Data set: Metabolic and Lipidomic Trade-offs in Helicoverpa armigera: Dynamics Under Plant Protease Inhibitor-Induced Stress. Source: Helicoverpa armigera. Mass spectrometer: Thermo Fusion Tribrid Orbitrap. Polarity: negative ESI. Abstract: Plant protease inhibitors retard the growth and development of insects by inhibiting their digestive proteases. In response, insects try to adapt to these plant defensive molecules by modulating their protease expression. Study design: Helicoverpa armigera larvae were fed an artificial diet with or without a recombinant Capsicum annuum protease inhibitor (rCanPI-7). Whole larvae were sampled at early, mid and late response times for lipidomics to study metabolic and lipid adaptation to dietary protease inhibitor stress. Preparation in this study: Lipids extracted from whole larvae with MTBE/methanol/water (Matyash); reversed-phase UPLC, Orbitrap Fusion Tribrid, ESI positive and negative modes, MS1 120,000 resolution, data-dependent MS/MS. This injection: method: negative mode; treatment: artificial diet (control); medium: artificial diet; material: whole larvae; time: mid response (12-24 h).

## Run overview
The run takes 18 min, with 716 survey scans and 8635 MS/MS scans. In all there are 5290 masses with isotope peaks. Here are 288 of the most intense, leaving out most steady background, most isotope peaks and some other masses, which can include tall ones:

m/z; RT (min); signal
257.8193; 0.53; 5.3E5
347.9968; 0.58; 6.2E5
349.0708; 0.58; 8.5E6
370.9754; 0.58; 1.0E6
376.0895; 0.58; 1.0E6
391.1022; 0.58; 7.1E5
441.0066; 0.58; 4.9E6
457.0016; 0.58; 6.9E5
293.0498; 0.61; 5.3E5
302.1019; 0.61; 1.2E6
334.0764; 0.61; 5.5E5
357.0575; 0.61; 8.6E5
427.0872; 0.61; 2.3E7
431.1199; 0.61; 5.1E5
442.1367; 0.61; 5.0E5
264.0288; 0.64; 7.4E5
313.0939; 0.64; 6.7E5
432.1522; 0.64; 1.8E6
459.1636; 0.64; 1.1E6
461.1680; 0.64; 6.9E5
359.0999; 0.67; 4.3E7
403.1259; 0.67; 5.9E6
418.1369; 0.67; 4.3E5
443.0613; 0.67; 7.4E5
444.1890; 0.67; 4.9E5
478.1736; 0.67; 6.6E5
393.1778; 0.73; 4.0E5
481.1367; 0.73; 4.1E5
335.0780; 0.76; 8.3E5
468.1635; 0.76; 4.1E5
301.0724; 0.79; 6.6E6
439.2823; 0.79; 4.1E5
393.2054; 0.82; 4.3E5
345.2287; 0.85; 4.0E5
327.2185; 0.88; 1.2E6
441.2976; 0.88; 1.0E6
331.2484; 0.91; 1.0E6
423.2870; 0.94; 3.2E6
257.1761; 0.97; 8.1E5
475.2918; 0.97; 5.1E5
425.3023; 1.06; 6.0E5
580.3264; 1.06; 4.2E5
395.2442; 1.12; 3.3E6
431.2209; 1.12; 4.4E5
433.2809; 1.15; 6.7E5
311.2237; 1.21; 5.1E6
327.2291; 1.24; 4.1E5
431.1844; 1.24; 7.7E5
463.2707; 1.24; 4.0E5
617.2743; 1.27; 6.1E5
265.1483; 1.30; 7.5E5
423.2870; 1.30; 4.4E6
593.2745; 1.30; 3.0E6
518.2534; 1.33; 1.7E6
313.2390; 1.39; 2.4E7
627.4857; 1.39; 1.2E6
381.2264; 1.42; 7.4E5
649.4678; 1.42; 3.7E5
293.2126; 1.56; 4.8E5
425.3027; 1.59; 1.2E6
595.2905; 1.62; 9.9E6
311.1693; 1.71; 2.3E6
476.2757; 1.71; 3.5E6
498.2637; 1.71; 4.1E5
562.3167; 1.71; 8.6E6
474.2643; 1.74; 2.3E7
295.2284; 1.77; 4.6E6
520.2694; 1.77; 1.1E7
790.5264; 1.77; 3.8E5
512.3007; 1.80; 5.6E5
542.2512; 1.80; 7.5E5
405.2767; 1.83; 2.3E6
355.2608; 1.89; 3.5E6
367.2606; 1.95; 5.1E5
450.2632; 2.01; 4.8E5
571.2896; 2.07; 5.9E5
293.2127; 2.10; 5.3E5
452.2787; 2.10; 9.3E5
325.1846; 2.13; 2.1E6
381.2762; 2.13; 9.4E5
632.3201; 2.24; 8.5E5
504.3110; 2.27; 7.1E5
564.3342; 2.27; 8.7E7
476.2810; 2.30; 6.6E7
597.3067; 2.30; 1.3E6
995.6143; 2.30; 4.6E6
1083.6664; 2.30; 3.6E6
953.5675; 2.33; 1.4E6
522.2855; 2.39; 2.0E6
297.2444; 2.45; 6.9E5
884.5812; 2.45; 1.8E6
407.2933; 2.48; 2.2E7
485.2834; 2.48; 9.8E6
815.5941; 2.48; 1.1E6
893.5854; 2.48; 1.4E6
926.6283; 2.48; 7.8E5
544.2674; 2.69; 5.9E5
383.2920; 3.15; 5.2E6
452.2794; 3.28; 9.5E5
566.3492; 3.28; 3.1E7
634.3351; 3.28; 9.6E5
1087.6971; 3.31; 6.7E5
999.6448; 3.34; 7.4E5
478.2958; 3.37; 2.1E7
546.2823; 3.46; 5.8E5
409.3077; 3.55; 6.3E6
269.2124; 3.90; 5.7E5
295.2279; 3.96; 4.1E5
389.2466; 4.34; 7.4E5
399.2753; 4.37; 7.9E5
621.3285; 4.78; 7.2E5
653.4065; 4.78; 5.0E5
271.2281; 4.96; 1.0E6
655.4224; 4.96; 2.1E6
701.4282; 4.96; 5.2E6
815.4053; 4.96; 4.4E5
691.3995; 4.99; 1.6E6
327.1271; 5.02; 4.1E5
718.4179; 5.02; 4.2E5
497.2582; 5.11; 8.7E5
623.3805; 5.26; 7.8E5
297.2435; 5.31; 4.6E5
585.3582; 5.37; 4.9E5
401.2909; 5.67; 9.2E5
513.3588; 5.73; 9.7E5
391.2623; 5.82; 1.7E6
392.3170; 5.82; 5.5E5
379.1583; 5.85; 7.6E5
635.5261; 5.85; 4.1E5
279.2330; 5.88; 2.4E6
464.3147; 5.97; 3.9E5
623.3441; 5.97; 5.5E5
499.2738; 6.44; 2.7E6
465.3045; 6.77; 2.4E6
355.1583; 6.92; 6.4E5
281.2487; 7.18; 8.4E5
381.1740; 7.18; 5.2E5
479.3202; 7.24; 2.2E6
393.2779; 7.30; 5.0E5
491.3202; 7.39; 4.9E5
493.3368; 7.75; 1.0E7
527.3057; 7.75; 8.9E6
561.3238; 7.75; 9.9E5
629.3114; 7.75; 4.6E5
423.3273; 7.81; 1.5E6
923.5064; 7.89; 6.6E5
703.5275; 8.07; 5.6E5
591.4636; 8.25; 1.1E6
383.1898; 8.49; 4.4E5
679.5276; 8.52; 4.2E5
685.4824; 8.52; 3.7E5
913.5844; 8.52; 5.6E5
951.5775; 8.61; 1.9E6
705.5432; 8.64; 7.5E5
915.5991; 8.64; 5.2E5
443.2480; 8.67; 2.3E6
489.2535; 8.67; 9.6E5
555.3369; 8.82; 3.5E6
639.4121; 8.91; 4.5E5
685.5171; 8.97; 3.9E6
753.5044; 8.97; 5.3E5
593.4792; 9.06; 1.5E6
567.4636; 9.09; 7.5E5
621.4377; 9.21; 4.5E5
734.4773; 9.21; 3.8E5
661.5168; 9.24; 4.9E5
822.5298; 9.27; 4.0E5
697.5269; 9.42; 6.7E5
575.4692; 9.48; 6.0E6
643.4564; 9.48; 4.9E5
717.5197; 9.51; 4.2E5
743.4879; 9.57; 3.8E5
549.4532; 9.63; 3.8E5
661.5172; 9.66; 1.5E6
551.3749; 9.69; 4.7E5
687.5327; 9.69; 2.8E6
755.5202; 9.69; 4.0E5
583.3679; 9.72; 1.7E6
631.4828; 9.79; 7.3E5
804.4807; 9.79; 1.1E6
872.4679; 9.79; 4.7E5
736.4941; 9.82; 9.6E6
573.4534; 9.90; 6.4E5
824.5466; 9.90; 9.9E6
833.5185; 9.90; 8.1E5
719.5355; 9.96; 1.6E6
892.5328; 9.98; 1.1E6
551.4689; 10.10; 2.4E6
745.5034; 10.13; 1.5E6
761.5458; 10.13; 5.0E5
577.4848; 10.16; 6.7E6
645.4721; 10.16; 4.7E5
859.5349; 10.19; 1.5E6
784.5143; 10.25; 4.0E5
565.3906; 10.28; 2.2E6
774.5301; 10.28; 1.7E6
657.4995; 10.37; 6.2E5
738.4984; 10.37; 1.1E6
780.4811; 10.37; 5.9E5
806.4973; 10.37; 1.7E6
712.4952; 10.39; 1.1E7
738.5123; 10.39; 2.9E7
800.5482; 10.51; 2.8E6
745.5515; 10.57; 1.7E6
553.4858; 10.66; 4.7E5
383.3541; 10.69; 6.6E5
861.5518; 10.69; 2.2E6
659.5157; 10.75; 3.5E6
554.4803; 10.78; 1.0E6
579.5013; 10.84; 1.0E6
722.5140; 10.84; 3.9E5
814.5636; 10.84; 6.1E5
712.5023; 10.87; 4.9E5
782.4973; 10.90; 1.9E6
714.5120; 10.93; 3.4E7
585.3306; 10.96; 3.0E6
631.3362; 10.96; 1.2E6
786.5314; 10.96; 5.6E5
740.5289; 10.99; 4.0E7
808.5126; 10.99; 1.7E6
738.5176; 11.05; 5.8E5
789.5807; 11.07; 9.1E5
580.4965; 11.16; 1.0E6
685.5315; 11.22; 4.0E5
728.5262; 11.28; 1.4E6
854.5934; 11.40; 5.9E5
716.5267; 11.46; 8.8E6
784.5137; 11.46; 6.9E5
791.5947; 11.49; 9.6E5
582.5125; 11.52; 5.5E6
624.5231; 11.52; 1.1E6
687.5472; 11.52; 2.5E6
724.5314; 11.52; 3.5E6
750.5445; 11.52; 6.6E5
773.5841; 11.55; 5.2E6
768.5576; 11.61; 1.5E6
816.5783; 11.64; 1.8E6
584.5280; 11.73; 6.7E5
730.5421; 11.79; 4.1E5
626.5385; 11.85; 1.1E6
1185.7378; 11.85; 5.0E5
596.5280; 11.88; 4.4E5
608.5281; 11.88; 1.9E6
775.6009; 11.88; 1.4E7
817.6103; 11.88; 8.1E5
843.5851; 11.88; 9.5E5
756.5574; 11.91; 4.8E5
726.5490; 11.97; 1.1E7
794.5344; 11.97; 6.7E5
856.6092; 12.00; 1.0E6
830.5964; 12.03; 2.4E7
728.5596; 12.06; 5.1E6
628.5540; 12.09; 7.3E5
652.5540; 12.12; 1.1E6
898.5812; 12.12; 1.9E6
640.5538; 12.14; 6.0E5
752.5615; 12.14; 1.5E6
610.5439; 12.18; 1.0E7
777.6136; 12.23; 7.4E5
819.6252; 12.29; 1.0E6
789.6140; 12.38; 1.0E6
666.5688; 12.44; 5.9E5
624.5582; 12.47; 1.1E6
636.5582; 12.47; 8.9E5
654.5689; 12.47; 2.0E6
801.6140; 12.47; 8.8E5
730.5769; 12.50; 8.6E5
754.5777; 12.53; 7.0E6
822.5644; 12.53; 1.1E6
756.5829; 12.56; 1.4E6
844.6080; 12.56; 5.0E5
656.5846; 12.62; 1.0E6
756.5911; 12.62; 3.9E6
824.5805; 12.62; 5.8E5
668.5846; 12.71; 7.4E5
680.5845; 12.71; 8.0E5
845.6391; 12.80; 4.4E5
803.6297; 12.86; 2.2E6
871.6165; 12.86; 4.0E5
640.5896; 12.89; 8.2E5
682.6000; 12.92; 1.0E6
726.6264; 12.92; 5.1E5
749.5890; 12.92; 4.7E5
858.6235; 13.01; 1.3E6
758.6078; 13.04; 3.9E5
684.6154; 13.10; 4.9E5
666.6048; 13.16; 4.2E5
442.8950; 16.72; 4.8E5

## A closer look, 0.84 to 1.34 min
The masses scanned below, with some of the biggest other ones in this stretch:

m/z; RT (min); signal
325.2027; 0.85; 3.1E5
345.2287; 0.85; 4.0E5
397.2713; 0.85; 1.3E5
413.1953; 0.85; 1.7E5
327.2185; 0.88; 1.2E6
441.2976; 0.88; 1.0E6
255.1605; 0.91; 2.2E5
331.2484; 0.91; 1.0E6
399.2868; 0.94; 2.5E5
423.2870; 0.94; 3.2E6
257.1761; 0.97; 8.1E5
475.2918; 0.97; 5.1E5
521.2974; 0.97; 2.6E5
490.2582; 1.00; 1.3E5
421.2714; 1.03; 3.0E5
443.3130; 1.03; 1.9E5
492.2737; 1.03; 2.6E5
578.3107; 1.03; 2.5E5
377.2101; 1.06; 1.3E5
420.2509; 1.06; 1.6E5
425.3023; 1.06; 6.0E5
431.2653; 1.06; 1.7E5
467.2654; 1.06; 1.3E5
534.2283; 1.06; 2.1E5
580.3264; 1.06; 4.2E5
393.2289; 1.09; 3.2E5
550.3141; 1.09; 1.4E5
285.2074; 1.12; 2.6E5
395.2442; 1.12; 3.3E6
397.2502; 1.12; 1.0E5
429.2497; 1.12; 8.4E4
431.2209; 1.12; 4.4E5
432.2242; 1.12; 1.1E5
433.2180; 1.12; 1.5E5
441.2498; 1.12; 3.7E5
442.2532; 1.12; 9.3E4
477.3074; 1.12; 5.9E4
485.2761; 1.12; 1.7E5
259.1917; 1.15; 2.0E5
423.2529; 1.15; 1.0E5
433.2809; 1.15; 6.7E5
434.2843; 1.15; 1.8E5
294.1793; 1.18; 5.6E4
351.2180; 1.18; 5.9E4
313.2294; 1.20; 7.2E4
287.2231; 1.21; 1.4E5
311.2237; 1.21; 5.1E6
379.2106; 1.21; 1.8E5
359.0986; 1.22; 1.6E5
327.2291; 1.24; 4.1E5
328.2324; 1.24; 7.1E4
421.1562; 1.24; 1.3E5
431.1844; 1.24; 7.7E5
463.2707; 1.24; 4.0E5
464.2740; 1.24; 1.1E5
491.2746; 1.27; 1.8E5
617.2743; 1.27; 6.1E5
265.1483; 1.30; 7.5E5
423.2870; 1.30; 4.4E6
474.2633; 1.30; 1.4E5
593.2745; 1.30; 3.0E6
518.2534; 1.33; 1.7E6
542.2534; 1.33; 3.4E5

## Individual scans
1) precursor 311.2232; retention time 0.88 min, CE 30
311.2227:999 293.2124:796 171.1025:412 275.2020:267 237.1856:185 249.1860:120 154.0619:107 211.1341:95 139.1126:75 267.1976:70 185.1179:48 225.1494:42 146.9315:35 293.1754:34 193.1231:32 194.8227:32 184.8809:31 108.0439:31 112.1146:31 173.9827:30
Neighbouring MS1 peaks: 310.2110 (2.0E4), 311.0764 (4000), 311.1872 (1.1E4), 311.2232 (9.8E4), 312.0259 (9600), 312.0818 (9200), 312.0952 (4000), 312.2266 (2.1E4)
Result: The ion is C18H31O4-. Possibly formed in the source. Confidence 1.00.
Fragment ions:
  139.1126 C9H15O-
  171.1025 C9H15O3-
  185.1179 C10H17O3-
  193.1231 C12H17O2-
  211.1341 C12H19O3-
  225.1494 C13H21O3-
  237.1856 C15H25O2-
  249.1860 C16H25O2-
  267.1976 C16H27O3-
  275.2020 C18H27O2-
  293.2124 C18H29O3-
  311.2227 precursor

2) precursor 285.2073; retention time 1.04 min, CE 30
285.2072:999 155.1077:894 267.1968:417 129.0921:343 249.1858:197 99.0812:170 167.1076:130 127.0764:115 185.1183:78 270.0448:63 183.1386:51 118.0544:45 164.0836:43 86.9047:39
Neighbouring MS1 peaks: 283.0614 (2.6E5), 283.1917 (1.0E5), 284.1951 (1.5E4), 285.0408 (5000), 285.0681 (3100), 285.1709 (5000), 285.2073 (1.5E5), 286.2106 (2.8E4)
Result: The ion is C16H29O4-. Confidence 1.00.
Fragment ions:
  99.0812 C6H11O-
  127.0764 C7H11O2-
  129.0921 C7H13O2-
  155.1077 C9H15O2-
  167.1076 C10H15O2-
  183.1386 C11H19O2-
  185.1183 C10H17O3-
  249.1858 C16H25O2-
  267.1968 C16H27O3-
  285.2072 precursor

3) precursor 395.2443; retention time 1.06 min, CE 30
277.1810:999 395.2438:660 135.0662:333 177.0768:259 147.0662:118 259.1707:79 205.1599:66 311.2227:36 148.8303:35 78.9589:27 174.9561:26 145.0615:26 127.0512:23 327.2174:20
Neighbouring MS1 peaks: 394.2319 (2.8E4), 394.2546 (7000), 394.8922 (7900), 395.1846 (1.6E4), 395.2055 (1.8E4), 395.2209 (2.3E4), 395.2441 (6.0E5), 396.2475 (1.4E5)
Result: [M-H]- of C22H36O6; best candidate, uncertain: CC(C)(C)c1cc(CCC(=O)OCC(CO)(CO)CO)cc(C(C)(C)C)c1O. Confidence 0.67.
Fragment ions:
  135.0662 C5H11O4-
  147.0662 C6H11O4-
  177.0768 C7H13O5-
  205.1599 C14H21O-
  259.1707 C17H23O2-
  277.1810 C17H25O3-
  395.2438 precursor
Structure candidates for C22H36O6 [M-H]-, most likely first:
  CC(C)(C)c1cc(CCC(=O)OCC(CO)(CO)CO)cc(C(C)(C)C)c1O (0.67)
  none of these (0.33)

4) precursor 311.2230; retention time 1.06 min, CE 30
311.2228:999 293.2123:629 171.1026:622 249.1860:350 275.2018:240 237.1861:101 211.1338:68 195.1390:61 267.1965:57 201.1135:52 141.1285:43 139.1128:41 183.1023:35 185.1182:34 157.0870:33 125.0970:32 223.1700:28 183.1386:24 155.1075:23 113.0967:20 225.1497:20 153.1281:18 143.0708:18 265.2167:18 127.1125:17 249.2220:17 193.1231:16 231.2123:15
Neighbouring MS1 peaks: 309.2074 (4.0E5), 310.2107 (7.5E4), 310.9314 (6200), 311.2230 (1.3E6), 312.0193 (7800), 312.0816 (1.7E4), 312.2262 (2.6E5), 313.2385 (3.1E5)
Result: The ion is C18H31O4-. Confidence 1.00.
Fragment ions:
  125.0970 C8H13O-
  139.1128 C9H15O-
  141.1285 C9H17O-
  157.0870 C8H13O3-
  171.1026 C9H15O3-
  183.1023 C10H15O3-
  185.1182 C10H17O3-
  195.1390 C12H19O2-
  201.1135 C10H17O4-
  211.1338 C12H19O3-
  223.1700 C14H23O2-
  237.1861 C15H25O2-
  249.1860 C16H25O2-
  267.1965 C16H27O3-
  275.2018 C18H27O2-
  293.2123 C18H29O3-
  311.2228 precursor

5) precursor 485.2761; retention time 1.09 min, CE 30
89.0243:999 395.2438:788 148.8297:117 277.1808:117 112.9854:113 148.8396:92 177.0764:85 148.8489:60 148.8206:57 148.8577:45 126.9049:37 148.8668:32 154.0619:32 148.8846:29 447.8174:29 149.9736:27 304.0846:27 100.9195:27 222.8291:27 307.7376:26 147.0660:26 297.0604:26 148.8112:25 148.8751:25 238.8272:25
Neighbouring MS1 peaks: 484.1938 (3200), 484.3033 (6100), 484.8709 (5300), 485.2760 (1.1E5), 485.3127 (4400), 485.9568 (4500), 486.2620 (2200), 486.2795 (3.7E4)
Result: Best ion formula, uncertain: C25H41O9-. Another ion of the same compound would help confirm this. Confidence 0.56.
Fragment ions:
  89.0243 C3H5O3-
  177.0764 C7H13O5-
  277.1808 C17H25O3-
  395.2438 C22H35O6-

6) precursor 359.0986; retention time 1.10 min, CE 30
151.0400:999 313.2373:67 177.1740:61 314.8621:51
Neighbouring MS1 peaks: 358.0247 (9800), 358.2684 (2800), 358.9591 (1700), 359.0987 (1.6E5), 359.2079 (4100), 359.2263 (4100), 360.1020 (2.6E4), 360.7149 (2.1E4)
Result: The ion is C15H19O10-. Confidence 0.93.
Fragment ions:
  151.0400 C8H7O3-

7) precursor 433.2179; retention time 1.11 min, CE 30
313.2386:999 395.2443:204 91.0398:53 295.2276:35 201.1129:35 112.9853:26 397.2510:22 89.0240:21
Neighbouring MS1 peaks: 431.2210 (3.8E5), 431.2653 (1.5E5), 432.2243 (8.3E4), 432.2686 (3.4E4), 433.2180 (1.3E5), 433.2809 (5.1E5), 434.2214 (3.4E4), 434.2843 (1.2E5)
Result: Best ion formula, uncertain: C22H36ClO6-. The selected precursor is its M+2 isotope peak. Confidence 0.71. The spectrum may be mixed.

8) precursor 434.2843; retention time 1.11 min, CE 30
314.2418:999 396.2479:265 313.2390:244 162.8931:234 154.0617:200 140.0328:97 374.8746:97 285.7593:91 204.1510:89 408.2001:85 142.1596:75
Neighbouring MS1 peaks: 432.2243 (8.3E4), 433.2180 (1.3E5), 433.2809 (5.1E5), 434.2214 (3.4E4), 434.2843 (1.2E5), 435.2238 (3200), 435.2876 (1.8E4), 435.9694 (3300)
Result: The ion is C22H41O8-. The selected precursor is its M+1 isotope peak.

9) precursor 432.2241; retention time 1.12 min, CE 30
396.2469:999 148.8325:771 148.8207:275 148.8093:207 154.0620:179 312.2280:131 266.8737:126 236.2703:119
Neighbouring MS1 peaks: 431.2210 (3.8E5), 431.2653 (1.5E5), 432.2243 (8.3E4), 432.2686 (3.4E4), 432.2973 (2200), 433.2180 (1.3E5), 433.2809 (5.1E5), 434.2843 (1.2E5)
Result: Best ion formula, uncertain: C22H36ClO6-. The selected precursor is its M+1 isotope peak.

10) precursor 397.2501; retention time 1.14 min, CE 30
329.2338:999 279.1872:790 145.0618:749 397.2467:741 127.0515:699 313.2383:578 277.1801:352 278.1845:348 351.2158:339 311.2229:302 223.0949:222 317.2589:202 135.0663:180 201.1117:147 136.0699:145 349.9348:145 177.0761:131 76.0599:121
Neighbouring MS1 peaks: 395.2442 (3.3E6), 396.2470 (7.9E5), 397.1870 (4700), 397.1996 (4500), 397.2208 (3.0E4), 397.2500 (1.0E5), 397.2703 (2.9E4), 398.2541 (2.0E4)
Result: Unknown.

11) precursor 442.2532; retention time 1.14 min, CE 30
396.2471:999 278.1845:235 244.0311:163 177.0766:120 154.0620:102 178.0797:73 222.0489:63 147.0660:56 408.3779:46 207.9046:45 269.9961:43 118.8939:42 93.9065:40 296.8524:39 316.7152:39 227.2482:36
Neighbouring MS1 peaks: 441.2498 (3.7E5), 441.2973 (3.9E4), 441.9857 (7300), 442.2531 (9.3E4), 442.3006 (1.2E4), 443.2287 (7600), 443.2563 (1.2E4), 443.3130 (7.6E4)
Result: The ion is C23H37O8-. The selected precursor is its M+1 isotope peak.

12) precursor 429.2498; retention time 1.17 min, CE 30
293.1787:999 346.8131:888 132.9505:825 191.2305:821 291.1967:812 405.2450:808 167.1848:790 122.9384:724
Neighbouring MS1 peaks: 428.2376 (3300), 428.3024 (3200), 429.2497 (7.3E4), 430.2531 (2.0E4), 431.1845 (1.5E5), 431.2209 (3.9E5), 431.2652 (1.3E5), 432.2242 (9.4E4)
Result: Best ion formula, uncertain: C22H37O8-. A better scan would help confirm this. Some main peaks are unassigned, so the spectrum may be mixed.

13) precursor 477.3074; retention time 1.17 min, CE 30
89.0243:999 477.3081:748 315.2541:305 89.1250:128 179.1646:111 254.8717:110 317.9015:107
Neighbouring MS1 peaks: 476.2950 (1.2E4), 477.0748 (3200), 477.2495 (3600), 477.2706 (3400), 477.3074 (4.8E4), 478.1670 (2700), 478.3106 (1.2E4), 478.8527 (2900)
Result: Tentative formulas, best first: C24H45O9-, score 0.68. The first would be C24H46O9 as [M-H]-. Under C24H45O9-: assigned ions: 315.2541 C18H35O4-, 89.0243 C3H5O3-. Neutral losses: C6H10O5 to 315.2541.

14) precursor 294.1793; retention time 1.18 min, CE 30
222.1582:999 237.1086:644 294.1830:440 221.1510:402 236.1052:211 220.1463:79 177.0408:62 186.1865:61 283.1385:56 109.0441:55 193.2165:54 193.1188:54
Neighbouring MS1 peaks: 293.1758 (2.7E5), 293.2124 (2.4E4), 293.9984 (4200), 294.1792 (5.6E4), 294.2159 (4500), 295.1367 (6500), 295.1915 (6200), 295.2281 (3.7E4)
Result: The ion is C17H25O4-. The selected precursor is its M+1 isotope peak.

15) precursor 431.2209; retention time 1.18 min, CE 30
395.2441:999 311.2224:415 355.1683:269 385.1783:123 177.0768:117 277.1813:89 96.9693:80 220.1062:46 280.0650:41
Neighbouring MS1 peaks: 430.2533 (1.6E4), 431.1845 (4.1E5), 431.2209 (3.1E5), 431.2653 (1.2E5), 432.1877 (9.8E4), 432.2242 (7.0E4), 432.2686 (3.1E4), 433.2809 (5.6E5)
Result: Comes out with scan 3, and the two masses fit one molecule, C22H36O6, as [M-H]- there and [M+Cl]- here. That would make the ion C22H36ClO6-.
Fragment ions:
  96.9693 CH2ClO3-
  177.0768 C7H13O5-
  277.1813 C17H25O3-
  311.2224 C18H31O4-
  355.1683 C19H28ClO4-
  385.1783 C20H30ClO5-
  395.2441 C22H35O6-
Structure candidates for C22H36O6 [M+Cl]-, most likely first:
  CC(C)(C)c1cc(CCC(=O)OCC(CO)(CO)CO)cc(C(C)(C)C)c1O (0.51)
  CC(C)(C)c1cc(CCC(=O)C(O)C(CO)(CO)CO)cc(C(C)(C)C)c1O (0.04)
  CCCCc1cc(CCC(=O)OCC(CO)(CO)CO)cc(CCCC)c1O (0.03)
  none of these (0.42)

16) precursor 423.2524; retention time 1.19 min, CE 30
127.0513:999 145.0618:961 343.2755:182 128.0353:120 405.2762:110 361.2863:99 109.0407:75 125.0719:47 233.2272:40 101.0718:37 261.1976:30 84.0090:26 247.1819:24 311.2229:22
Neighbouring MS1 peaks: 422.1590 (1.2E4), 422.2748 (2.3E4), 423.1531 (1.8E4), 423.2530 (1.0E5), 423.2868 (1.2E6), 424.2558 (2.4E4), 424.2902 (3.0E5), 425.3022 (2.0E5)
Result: No confident match or formula. The spectrum may be mixed.

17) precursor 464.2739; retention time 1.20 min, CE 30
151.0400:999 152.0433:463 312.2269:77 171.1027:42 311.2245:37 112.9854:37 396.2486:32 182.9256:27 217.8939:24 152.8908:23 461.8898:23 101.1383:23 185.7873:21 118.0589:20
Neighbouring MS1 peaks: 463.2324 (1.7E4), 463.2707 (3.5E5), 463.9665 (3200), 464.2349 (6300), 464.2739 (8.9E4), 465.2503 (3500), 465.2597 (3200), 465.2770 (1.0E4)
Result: Ion C26H39O7-, likely [M-H]- of C26H40O7; structure open. The selected precursor is its M+1 isotope peak. Confidence 0.79.

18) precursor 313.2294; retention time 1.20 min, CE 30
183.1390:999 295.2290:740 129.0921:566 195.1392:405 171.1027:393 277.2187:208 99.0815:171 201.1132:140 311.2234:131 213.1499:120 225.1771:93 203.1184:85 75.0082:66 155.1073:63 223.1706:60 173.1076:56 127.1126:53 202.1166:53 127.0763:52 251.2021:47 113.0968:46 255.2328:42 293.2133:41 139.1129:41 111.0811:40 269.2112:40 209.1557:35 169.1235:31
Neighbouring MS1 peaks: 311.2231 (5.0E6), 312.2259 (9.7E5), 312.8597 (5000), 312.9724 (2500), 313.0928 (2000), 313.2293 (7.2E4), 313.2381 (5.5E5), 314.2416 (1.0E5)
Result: Unknown. The spectrum may be mixed.

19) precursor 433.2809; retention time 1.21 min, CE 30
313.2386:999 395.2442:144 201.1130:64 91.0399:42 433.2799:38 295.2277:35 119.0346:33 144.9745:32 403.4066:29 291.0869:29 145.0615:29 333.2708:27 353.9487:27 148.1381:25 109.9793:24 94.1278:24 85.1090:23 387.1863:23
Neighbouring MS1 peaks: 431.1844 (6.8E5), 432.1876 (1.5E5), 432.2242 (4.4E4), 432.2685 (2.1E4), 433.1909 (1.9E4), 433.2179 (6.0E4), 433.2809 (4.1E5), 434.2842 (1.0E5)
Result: A weak lead: MG 18:1;O2, C21H40O6, [M+HCOO]-. Confidence 0.64.
Fragment ions:
  91.0399 C3H7O3-
  201.1130 C10H17O4-
  313.2386 C18H33O4-
  433.2799 precursor

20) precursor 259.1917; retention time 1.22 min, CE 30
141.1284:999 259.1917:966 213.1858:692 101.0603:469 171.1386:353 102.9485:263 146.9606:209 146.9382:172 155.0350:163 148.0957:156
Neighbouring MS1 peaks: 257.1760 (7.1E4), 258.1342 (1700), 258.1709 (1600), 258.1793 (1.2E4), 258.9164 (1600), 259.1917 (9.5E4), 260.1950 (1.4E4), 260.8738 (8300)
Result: The ion is C14H27O4-. Confidence 1.00.
Fragment ions:
  101.0603 C5H9O2-
  141.1284 C9H17O-
  171.1386 C10H19O2-
  213.1858 C13H25O2-
  259.1917 precursor

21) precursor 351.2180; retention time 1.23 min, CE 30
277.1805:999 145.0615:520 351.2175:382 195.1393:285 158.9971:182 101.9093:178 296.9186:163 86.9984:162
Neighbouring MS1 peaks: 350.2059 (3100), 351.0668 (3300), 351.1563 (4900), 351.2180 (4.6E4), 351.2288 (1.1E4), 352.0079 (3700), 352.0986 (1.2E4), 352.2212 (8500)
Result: Best ion formula, uncertain: C20H31O5-. A better scan would help confirm this. Confidence 0.73.
Fragment ions:
  195.1393 C12H19O2-
  277.1805 C17H25O3-
  351.2175 precursor

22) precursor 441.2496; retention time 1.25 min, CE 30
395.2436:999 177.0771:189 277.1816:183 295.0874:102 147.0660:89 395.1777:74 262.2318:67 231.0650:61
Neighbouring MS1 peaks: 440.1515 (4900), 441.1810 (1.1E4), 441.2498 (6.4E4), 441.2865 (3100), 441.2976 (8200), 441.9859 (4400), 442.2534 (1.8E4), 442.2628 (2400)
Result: Elutes with scan 3, and together they fit one molecule, C22H36O6, as [M-H]- there and [M+HCOO]- here. So this ion is probably C23H37O8-.
Fragment ions:
  147.0660 C6H11O4-
  177.0771 C7H13O5-
  277.1816 C17H25O3-
  395.2436 C22H35O6-

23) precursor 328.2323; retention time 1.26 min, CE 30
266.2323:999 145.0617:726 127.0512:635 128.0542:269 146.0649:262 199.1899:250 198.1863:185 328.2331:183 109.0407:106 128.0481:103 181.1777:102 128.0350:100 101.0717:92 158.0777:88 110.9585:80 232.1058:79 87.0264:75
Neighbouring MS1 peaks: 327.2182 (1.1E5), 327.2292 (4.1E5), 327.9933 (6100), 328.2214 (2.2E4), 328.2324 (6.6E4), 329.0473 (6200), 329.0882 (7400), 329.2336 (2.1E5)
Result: The ion is C17H31N2O4-. The selected precursor is its M+1 isotope peak.

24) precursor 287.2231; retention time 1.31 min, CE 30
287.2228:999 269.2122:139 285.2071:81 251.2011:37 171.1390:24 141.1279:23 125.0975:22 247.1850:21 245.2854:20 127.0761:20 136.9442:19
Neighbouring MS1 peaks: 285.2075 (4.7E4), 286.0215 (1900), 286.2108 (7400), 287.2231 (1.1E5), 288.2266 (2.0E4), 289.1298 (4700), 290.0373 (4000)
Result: The ion is C16H31O4-. Confidence 1.00. Class: Fatty Acyls.
Fragment ions:
  125.0975 C8H13O-
  127.0761 C7H11O2-
  141.1279 C9H17O-
  171.1390 C10H19O2-
  251.2011 C16H27O2-
  269.2122 C16H29O3-
  287.2228 precursor

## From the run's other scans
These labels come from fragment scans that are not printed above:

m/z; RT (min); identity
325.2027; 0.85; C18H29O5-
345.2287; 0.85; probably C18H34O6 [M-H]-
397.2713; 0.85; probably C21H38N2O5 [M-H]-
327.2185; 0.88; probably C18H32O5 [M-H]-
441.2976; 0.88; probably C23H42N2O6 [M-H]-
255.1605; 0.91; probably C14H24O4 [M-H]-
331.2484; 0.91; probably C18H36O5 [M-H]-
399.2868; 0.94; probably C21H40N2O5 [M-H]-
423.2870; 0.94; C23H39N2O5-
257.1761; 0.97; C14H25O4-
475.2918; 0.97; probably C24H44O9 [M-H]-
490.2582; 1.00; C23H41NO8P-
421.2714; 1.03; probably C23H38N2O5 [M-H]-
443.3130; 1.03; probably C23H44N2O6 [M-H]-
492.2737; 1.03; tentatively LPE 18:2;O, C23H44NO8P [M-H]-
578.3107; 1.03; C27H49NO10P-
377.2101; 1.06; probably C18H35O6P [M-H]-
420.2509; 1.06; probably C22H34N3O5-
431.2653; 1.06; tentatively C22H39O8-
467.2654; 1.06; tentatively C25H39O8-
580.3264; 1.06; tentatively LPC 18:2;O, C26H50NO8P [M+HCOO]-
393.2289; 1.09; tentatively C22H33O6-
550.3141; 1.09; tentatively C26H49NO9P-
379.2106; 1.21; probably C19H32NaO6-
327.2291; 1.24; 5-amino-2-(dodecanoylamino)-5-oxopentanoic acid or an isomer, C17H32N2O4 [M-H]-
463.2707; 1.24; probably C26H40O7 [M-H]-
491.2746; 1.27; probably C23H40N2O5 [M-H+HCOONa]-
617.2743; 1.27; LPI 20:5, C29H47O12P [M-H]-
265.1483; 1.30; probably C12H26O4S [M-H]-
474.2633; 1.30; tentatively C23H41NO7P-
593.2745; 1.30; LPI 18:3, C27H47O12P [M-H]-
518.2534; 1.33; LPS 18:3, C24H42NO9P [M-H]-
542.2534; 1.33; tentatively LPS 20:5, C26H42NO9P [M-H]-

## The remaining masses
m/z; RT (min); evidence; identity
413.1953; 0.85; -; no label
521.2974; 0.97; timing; probably [M+HCOO]- of the molecule that gives 475.2918 (C24H44O9)
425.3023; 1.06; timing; probably [M-H-H2O]- of the molecule that gives 443.3130 (C23H44N2O6)
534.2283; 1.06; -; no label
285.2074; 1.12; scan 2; C16H29O4-
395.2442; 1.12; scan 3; tentatively CC(C)(C)c1cc(CCC(=O)OCC(CO)(CO)CO)cc(C(C)(C)C)c1O, C22H36O6 [M-H]-, usually a lab contaminant
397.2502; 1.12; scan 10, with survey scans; probably an isotope peak of 395.2442
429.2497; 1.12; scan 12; tentatively C22H37O8- (the spectrum may be mixed)
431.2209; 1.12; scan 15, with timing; probably [M+Cl]- of the molecule that gives 395.2442 (C22H36O6), usually a lab contaminant
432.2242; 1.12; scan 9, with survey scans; probably an isotope peak of 431.2209
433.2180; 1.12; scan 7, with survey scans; probably an isotope peak of 431.2209
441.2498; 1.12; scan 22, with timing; probably [M+HCOO]- of the molecule that gives 395.2442 (C22H36O6), usually a lab contaminant
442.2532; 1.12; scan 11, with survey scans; probably an isotope peak of 441.2498
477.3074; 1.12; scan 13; no label
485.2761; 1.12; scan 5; tentatively C25H41O9-
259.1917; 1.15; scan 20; C14H27O4-
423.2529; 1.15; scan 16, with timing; probably [M+Cl]- of the molecule that gives 433.2809 (tentatively MG 18:1;O2)
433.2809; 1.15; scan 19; tentatively MG 18:1;O2, C21H40O6 [M+HCOO]-
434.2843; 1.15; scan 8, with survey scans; probably an isotope peak of 433.2809
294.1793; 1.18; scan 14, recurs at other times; perhaps an isotope peak of C17H25O4- (perhaps background, or a peak's tail)
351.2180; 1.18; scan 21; tentatively C20H31O5-
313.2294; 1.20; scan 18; no label
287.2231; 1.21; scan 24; C16H31O4-
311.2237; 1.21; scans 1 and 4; C18H31O4-
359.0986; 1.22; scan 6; C15H19O10-
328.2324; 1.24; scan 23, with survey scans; probably an isotope peak of 327.2291
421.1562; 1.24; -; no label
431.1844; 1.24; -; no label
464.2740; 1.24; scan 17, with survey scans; probably an isotope peak of 463.2707
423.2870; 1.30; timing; probably [M-H]- of the molecule that gives 491.2746 (C23H40N2O5)

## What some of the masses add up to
- At 0.97 min, 2 masses probably come from one molecule, C24H44O9: 475.2918 [M-H]- and 521.2974 [M+HCOO]-.
- At 1.03 min, 2 masses probably come from one molecule, C23H44N2O6: 443.3130 [M-H]- and 425.3023 [M-H-H2O]-.
- At 1.12 min, 3 masses probably come from one molecule, tentatively CC(C)(C)c1cc(CCC(=O)OCC(CO)(CO)CO)cc(C(C)(C)C)c1O (C22H36O6), usually a lab contaminant: 395.2442 [M-H]-, 441.2498 [M+HCOO]- and 431.2209 [M+Cl]-.
- At 1.15 min, 2 masses probably come from one molecule, tentatively MG 18:1;O2 (C21H40O6): 433.2809 [M+HCOO]- and 423.2529 [M+Cl]-.
- At 1.27 min, 2 masses probably come from one molecule, C23H40N2O5: 491.2746 [M-H+HCOONa]- and 423.2870 [M-H]-.